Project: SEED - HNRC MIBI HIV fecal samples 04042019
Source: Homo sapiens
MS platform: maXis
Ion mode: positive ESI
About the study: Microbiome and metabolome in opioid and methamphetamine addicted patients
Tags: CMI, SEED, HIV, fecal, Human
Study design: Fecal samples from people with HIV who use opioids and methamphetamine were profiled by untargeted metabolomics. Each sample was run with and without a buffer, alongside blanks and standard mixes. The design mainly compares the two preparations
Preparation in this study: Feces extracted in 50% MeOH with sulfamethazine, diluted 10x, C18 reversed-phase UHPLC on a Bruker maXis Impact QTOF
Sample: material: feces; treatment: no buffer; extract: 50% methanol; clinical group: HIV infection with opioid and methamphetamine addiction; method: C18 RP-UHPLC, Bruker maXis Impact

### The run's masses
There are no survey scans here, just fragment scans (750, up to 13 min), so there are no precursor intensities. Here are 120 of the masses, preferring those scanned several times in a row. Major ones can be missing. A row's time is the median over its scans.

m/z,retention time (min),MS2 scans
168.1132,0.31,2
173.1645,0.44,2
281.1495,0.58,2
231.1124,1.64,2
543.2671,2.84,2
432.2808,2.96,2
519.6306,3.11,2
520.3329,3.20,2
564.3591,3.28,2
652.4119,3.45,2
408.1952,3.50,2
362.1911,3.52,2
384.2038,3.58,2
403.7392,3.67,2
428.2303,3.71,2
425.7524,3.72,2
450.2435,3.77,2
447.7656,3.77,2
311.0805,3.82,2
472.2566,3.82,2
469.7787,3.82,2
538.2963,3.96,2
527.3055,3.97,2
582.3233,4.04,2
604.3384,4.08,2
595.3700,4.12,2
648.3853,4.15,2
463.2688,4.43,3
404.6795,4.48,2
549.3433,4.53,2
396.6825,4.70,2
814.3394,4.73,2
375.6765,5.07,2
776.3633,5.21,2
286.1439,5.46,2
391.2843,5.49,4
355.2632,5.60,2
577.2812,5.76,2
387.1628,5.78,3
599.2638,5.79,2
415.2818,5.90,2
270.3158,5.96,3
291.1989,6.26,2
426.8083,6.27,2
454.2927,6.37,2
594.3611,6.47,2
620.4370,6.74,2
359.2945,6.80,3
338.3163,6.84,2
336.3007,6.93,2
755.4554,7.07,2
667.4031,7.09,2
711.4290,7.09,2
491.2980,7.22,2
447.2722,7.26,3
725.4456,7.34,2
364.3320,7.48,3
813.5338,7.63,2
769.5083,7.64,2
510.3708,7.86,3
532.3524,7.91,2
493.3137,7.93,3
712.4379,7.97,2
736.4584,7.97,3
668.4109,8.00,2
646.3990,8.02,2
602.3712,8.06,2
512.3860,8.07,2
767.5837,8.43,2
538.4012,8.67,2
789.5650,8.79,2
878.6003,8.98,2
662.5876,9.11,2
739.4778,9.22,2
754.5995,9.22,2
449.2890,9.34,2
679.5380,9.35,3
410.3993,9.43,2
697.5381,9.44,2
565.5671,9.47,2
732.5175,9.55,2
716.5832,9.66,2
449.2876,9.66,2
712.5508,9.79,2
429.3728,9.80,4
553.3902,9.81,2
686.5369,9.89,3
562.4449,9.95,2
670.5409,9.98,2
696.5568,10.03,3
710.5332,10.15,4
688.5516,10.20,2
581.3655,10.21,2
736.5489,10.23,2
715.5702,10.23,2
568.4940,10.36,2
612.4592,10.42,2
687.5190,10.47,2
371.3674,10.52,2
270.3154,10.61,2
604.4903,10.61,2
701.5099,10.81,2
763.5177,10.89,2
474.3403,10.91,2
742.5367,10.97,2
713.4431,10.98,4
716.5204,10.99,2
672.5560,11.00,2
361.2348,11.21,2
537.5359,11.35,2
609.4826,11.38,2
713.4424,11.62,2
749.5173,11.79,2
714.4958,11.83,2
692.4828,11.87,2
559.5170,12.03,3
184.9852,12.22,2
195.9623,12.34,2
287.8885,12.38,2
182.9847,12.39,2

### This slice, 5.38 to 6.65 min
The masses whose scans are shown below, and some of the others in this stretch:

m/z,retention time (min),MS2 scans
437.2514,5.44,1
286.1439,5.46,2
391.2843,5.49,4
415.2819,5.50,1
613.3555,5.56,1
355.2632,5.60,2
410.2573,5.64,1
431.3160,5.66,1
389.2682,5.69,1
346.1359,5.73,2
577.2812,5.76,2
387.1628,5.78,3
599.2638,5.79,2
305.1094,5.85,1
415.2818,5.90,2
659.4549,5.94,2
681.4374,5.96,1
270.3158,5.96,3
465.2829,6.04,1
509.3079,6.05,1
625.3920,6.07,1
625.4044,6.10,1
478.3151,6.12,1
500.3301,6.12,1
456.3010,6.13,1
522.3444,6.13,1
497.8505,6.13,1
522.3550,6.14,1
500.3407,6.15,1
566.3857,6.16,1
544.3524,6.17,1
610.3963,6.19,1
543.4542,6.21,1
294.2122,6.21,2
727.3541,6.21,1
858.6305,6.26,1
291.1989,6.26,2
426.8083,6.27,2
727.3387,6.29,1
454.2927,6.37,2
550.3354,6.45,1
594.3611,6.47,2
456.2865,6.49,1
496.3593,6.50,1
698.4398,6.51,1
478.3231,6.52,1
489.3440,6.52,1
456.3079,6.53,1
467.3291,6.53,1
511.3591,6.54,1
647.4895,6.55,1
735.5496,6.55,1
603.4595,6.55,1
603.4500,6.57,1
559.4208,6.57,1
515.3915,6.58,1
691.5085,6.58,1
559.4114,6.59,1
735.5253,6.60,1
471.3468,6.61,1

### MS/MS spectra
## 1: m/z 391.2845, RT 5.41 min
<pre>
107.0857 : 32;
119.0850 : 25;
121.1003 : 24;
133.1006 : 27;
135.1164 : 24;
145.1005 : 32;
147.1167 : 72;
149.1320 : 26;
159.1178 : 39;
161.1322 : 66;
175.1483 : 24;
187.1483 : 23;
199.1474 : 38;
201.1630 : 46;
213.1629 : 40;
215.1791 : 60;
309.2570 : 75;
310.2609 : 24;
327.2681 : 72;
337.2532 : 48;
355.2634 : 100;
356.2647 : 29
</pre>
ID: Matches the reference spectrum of 12-Ketolithocholic acid. Formula C24H38O4, ion [M+H]+, structure O=C1CC2C(CCC3CC(O)CCC32C)C2CCC(C(C)CCC(=O)O)C12C. Isomers are not excluded.
Peaks: 107.0857: C8H11+ | 119.0850: C9H11+ | 121.1003: C9H13+ | 133.1006: C10H13+ | 135.1164: C10H15+ | 145.1005: C11H13+ | 147.1167: C11H15+ | 149.1320: C11H17+ | 161.1322: C12H17+ | 175.1483: C13H19+ | 187.1483: C14H19+ | 199.1474: C15H19+ | 201.1630: C15H21+ | 213.1629: C16H21+ | 215.1791: C16H23+ | 309.2570: C23H33+ | 327.2681: C23H35O+ (loss of CH2O2 + H2O) | 355.2634: C24H35O2+ (loss of 2 H2O)

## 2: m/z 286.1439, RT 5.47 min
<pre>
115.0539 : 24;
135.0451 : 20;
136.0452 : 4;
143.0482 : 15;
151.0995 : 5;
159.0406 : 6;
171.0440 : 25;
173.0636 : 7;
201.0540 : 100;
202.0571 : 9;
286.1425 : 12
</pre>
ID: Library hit: Piperine; C17H19NO3; [M+H]+; O=C(C=CC=Cc1ccc2c(c1)OCO2)N1CCCCC1. Regioisomers cannot be ruled out by MS2.
Peaks: 115.0539: C9H7+ | 143.0482: C10H7O+ | 171.0440: C11H7O2+ | 201.0540: C12H9O3+ (piece *C(=O)C=CC=Cc1ccc2c(c1)OCO2) | 286.1425: C17H20NO3+ precursor

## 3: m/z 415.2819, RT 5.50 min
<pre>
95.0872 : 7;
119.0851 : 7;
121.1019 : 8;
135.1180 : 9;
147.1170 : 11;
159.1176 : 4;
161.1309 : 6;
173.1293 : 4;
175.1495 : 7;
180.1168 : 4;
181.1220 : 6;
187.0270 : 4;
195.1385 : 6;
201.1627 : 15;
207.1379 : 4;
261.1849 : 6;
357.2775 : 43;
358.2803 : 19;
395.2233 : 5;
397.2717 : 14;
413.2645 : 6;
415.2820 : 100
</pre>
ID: [M+Na]+ of C24H40O4; probably ChenoDeoxyCholic acid, CC(CCC(=O)O)C1CCC2C3C(O)CC4CC(O)CCC4(C)C3CCC12C or a near isomer.
Peaks: 119.0851: C9H11+ | 147.1170: C11H15+ | 181.1220: C11H17O2+ | 201.1627: C15H21+ | 207.1379: C13H19O2+ | 261.1849: C17H25O2+ | 357.2775: C24H37O2+ | 415.2820: C24H40NaO4+ precursor

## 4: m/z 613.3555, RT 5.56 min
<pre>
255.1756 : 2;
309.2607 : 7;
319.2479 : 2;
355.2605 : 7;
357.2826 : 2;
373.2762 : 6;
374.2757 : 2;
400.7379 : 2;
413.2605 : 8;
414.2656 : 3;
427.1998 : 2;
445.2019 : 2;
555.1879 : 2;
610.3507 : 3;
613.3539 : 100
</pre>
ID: The ion is C30H54NaO11+. Another ion of the same compound would help confirm this.

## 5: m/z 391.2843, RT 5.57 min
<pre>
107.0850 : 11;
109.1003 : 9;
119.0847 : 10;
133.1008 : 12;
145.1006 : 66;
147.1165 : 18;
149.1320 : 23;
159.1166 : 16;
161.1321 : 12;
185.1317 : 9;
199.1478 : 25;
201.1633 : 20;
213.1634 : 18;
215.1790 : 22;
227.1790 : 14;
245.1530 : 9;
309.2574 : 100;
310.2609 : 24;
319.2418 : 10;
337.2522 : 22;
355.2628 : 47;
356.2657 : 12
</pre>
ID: Putatively 12-Ketolithocholic acid (C24H38O4, [M+H]+): CC(CCC(=O)O)C1CCC2C3CCC4CC(O)CCC4(C)C3CC(=O)C12C Stereochemistry is not determined.
Peaks: 107.0850: C8H11+ | 109.1003: C8H13+ | 119.0847: C9H11+ | 133.1008: C10H13+ | 145.1006: C11H13+ | 147.1165: C11H15+ | 149.1320: C11H17+ | 159.1166: C12H15+ | 161.1321: C12H17+ | 185.1317: C14H17+ | 199.1478: C15H19+ | 201.1633: C15H21+ | 213.1634: C16H21+ | 215.1790: C16H23+ | 227.1790: C17H23+ | 245.1530: C16H21O2+ | 309.2574: C23H33+ | 319.2418: C24H31+ | 337.2522: C24H33O+ (loss of 3 H2O) | 355.2628: C24H35O2+ (loss of 2 H2O)

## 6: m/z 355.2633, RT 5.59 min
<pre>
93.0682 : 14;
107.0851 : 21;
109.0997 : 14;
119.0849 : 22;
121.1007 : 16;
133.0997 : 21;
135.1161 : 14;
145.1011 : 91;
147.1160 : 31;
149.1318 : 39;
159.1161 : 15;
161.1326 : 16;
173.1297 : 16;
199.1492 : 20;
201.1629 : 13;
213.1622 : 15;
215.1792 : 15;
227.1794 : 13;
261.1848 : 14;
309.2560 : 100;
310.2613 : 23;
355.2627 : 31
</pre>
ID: The ion is C24H35O2+. May be an in-source fragment.
Peaks: 107.0851: C8H11+ | 119.0849: C9H11+ | 121.1007: C9H13+ | 135.1161: C10H15+ | 145.1011: C11H13+ | 147.1160: C11H15+ | 149.1318: C11H17+ | 159.1161: C12H15+ | 161.1326: C12H17+ | 201.1629: C15H21+ | 213.1622: C16H21+ | 215.1792: C16H23+ | 227.1794: C17H23+ | 261.1848: C17H25O2+ (loss of C7H10) | 309.2560: C23H33+ (loss of CH2O2) | 355.2627: C24H35O2+ precursor

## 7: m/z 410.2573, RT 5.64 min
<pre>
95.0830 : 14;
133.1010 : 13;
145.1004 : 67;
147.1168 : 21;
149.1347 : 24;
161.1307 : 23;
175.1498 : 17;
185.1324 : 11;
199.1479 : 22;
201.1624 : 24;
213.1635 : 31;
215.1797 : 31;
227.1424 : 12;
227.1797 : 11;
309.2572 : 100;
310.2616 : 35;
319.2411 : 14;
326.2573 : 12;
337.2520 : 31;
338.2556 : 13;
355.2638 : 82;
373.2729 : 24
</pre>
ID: Small ions: 147.1168 C11H15+, 145.1004 C11H13+, 133.1010 C10H13+. No confident formula. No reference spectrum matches.

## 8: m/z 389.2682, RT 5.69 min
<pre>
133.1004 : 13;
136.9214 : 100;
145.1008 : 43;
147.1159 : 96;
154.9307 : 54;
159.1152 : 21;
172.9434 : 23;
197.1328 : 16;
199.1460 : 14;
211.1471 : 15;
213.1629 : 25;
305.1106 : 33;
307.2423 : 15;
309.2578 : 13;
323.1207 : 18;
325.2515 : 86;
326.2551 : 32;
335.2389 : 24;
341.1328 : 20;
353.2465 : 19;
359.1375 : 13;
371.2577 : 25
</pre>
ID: Ion formula probably C24H37O4+.

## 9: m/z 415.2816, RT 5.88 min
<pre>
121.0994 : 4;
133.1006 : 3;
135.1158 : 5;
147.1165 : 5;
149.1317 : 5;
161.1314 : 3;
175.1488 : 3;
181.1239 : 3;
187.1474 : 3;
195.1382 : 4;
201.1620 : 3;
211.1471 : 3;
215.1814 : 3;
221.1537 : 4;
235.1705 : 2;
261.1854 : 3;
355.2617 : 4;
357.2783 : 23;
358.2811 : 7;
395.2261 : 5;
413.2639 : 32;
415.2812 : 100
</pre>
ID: The ion is C24H40NaO4+. Likely class: Steroids and steroid derivatives.
Peaks: 133.1006: C10H13+ | 135.1158: C10H15+ | 147.1165: C11H15+ | 149.1317: C11H17+ | 161.1314: C12H17+ | 187.1474: C14H19+ | 195.1382: C12H19O2+ | 211.1471: C16H19+ | 221.1537: C14H21O2+ | 355.2617: C24H35O2+ | 357.2783: C24H37O2+ | 415.2812: C24H40NaO4+ precursor

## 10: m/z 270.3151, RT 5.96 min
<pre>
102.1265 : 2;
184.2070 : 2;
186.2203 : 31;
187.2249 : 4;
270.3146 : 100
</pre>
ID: The ion is C18H40N+.
Peaks: 102.1265: C6H16N+ | 186.2203: C12H28N+ (loss of C6H12) | 270.3146: C18H40N+ precursor

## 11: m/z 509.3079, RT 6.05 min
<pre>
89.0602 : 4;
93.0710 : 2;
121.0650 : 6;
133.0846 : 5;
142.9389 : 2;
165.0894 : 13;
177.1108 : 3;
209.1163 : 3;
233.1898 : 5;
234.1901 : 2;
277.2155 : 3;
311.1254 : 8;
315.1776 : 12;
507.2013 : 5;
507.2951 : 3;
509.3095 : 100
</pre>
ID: Ion C26H46NaO8+, likely [M+Na]+ of C26H46O8; structure open. Another ion of the same compound would help confirm this.
Peaks: 89.0602: C4H9O2+ | 121.0650: C8H9O+ | 133.0846: C6H13O3+ | 177.1108: C8H17O4+ | 209.1163: C12H17O3+ | 233.1898: C16H25O+ | 277.2155: C18H29O2+ | 315.1776: C14H28NaO6+ | 509.3095: C26H46NaO8+ precursor

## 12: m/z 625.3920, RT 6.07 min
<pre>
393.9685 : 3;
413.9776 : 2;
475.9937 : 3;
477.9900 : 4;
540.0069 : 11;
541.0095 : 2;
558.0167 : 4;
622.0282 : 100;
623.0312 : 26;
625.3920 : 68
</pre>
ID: Ion formula probably C34H57O10+. The call may need more than this one scan. Much of the strong signal is not assigned to this ion.

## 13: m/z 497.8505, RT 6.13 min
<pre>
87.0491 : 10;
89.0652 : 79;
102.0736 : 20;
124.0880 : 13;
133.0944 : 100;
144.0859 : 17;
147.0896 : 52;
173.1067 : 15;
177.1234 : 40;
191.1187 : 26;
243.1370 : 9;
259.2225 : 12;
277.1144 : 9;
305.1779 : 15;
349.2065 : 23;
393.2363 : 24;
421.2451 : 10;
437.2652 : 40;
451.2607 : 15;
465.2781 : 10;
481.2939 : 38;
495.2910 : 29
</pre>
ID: Small ions: 173.1067 C11H13N2+. No confident formula. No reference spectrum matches.

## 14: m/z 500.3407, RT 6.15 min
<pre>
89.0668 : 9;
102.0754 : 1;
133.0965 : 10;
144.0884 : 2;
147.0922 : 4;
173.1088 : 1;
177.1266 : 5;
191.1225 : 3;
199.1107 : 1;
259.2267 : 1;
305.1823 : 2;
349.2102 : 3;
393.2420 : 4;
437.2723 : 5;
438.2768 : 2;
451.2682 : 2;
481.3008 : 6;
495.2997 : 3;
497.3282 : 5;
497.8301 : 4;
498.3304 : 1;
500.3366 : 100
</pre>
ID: Small ions: 133.0965 C5H13N2O2+. No confident formula. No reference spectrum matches.

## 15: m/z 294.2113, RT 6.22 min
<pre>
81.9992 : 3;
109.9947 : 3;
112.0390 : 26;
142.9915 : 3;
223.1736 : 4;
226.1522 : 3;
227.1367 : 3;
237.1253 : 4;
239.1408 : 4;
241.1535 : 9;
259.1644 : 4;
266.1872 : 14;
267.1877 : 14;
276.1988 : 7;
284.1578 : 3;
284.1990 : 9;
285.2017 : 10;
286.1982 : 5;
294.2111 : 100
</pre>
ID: Losses from the precursor: H2O to 276.1988. No confident formula. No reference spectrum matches.

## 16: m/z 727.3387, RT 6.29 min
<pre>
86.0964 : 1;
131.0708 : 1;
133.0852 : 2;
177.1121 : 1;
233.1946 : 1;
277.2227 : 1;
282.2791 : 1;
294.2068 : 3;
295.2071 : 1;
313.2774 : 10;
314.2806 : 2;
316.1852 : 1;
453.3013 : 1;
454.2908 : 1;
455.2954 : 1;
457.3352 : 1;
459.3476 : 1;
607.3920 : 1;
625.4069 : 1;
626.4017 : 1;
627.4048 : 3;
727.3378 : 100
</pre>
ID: Small ions: 133.0852 C6H13O3+, 86.0964 C5H12N+. No confident formula. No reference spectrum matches.

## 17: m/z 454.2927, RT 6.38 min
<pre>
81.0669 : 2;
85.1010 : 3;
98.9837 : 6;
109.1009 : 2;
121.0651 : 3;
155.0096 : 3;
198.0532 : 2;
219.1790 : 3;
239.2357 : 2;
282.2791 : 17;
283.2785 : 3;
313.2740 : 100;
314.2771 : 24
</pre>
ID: lysophosphatidylethanolamine; LPE 16:0; C21H44NO7P; [M+H]+.
Peaks: 98.9837: H4O4P+ | 282.2791: C18H36NO+ | 313.2740: C19H37O3+

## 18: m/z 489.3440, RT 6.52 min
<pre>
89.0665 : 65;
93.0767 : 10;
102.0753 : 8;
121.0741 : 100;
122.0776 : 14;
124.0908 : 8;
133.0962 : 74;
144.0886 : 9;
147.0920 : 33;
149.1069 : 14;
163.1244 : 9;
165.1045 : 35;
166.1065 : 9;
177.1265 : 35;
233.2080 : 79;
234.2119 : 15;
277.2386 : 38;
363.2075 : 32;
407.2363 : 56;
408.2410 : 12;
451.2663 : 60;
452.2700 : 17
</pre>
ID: Small ions: 149.1069 C9H13N2+, 133.0962 C5H13N2O2+. No confident formula. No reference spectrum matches.

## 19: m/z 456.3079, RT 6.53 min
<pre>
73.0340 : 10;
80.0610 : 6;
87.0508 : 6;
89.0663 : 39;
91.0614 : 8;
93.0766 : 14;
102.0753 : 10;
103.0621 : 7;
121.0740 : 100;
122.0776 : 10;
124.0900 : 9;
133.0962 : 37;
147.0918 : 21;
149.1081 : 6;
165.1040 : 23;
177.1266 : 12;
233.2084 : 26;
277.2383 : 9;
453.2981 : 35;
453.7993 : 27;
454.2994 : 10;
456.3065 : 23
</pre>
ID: Small ions: 147.0918 C9H11N2+, 133.0962 C5H13N2O2+. No confident formula. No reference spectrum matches.

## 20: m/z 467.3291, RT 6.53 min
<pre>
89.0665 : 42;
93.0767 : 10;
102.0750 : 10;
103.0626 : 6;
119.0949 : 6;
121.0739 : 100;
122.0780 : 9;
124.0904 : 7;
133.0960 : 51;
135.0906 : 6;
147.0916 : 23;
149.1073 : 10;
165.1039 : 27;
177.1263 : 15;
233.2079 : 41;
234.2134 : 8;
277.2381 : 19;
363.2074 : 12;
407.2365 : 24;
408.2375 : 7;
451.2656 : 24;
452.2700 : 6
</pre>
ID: Small ions: 149.1073 C9H13N2+, 147.0916 C9H11N2+. No confident formula. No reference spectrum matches.

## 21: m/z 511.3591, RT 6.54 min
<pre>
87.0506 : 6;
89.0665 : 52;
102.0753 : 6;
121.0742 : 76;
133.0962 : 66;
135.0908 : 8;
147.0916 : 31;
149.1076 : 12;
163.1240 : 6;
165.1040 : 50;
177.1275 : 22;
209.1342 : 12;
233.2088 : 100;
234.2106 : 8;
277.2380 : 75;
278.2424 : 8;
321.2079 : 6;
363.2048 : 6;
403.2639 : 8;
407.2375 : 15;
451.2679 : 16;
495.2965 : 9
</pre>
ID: Small ions: 147.0916 C9H11N2+, 135.0908 C8H11N2+, 133.0962 C5H13N2O2+. No confident formula. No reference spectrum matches.

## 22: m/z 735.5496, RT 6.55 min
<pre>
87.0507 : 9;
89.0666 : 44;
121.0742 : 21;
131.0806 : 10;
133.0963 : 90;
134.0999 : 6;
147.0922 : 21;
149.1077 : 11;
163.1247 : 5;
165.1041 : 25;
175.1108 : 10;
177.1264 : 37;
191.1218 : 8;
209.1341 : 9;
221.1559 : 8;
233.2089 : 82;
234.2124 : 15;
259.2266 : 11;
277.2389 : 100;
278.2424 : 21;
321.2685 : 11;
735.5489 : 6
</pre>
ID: Small ions: 133.0963 C5H13N2O2+, 131.0806 C5H11N2O2+. No confident formula. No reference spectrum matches.

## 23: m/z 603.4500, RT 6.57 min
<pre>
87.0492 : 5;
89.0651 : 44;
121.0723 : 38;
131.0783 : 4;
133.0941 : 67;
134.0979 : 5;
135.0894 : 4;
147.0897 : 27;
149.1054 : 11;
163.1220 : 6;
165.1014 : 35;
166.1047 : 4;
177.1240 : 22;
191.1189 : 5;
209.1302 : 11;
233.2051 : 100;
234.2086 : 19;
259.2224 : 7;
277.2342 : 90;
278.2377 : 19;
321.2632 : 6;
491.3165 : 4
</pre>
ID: Small ions: 165.1014 C9H13N2O+, 163.1220 C10H15N2+. No confident formula. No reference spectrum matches.

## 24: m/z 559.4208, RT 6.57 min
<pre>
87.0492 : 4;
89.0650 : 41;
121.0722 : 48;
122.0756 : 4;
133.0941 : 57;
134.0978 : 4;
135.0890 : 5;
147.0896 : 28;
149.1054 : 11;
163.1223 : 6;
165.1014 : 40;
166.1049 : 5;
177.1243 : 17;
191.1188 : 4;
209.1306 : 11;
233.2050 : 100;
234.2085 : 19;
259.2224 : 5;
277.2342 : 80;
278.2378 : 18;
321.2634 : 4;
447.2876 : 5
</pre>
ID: Small ions: 165.1014 C9H13N2O+, 163.1223 C10H15N2+. No confident formula. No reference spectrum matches.

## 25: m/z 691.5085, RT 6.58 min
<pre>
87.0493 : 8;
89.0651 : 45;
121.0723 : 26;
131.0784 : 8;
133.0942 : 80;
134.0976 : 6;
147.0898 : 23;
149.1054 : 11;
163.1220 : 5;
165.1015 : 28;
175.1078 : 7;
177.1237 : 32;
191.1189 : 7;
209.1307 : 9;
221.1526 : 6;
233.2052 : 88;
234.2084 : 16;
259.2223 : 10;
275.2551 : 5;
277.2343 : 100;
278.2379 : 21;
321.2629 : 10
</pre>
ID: Small ions: 165.1015 C9H13N2O+, 163.1220 C10H15N2+. No confident formula. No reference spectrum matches.

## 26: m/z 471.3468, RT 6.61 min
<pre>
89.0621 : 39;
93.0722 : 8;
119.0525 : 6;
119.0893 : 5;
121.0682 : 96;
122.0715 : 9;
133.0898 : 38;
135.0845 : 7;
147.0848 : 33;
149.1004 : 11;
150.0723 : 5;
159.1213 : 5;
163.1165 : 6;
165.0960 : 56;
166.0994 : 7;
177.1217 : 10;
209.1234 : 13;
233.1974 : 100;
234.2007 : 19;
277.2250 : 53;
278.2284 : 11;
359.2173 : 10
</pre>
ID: The ion is C30H47O4+. This scan alone may not settle the call. Much of the strong signal is not assigned to this ion.

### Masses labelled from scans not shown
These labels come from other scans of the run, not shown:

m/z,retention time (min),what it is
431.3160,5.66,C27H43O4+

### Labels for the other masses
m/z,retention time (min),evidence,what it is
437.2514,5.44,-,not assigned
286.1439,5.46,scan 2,"putatively Piperine, C17H19NO3 [M+H]+"
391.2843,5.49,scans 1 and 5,"putatively 12-Ketolithocholic acid, C24H38O4 [M+H]+"
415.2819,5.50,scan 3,"likely ChenoDeoxyCholic acid or an isomer, C24H40O4 [M+Na]+"
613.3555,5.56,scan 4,probably C30H54NaO11+
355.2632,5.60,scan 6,C24H35O2+
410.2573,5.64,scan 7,not assigned
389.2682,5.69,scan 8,tentatively C24H37O4+
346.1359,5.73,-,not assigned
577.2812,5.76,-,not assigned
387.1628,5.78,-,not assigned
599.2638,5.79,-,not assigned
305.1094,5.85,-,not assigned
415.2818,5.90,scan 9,C24H40NaO4+
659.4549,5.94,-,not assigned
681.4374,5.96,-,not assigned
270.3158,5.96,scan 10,C18H40N+
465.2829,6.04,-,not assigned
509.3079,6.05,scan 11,probably C26H46O8 [M+Na]+
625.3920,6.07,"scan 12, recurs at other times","tentatively C34H57O10+ (the spectrum may be mixed) (perhaps background, or a peak's tail)"
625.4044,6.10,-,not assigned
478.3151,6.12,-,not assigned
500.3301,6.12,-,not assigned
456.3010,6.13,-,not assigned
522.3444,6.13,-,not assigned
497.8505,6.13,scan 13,not assigned
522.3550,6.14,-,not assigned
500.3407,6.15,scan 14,not assigned
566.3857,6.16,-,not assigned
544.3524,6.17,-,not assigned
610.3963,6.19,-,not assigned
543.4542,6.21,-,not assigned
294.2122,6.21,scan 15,not assigned
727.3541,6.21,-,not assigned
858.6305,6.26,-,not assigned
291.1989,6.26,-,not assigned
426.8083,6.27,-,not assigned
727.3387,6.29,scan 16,not assigned
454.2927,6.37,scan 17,"LPE 16:0, C21H44NO7P [M+H]+"
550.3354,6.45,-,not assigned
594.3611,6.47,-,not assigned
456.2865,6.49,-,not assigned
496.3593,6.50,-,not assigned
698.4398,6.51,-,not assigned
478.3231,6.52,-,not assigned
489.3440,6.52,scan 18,not assigned
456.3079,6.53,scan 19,not assigned
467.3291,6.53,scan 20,not assigned
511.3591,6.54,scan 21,not assigned
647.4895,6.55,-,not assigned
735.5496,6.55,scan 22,not assigned
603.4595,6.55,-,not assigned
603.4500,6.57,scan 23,not assigned
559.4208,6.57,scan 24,not assigned
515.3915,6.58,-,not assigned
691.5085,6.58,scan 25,not assigned
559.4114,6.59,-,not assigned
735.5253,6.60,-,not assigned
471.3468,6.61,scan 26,probably C30H47O4+ (the spectrum may be mixed)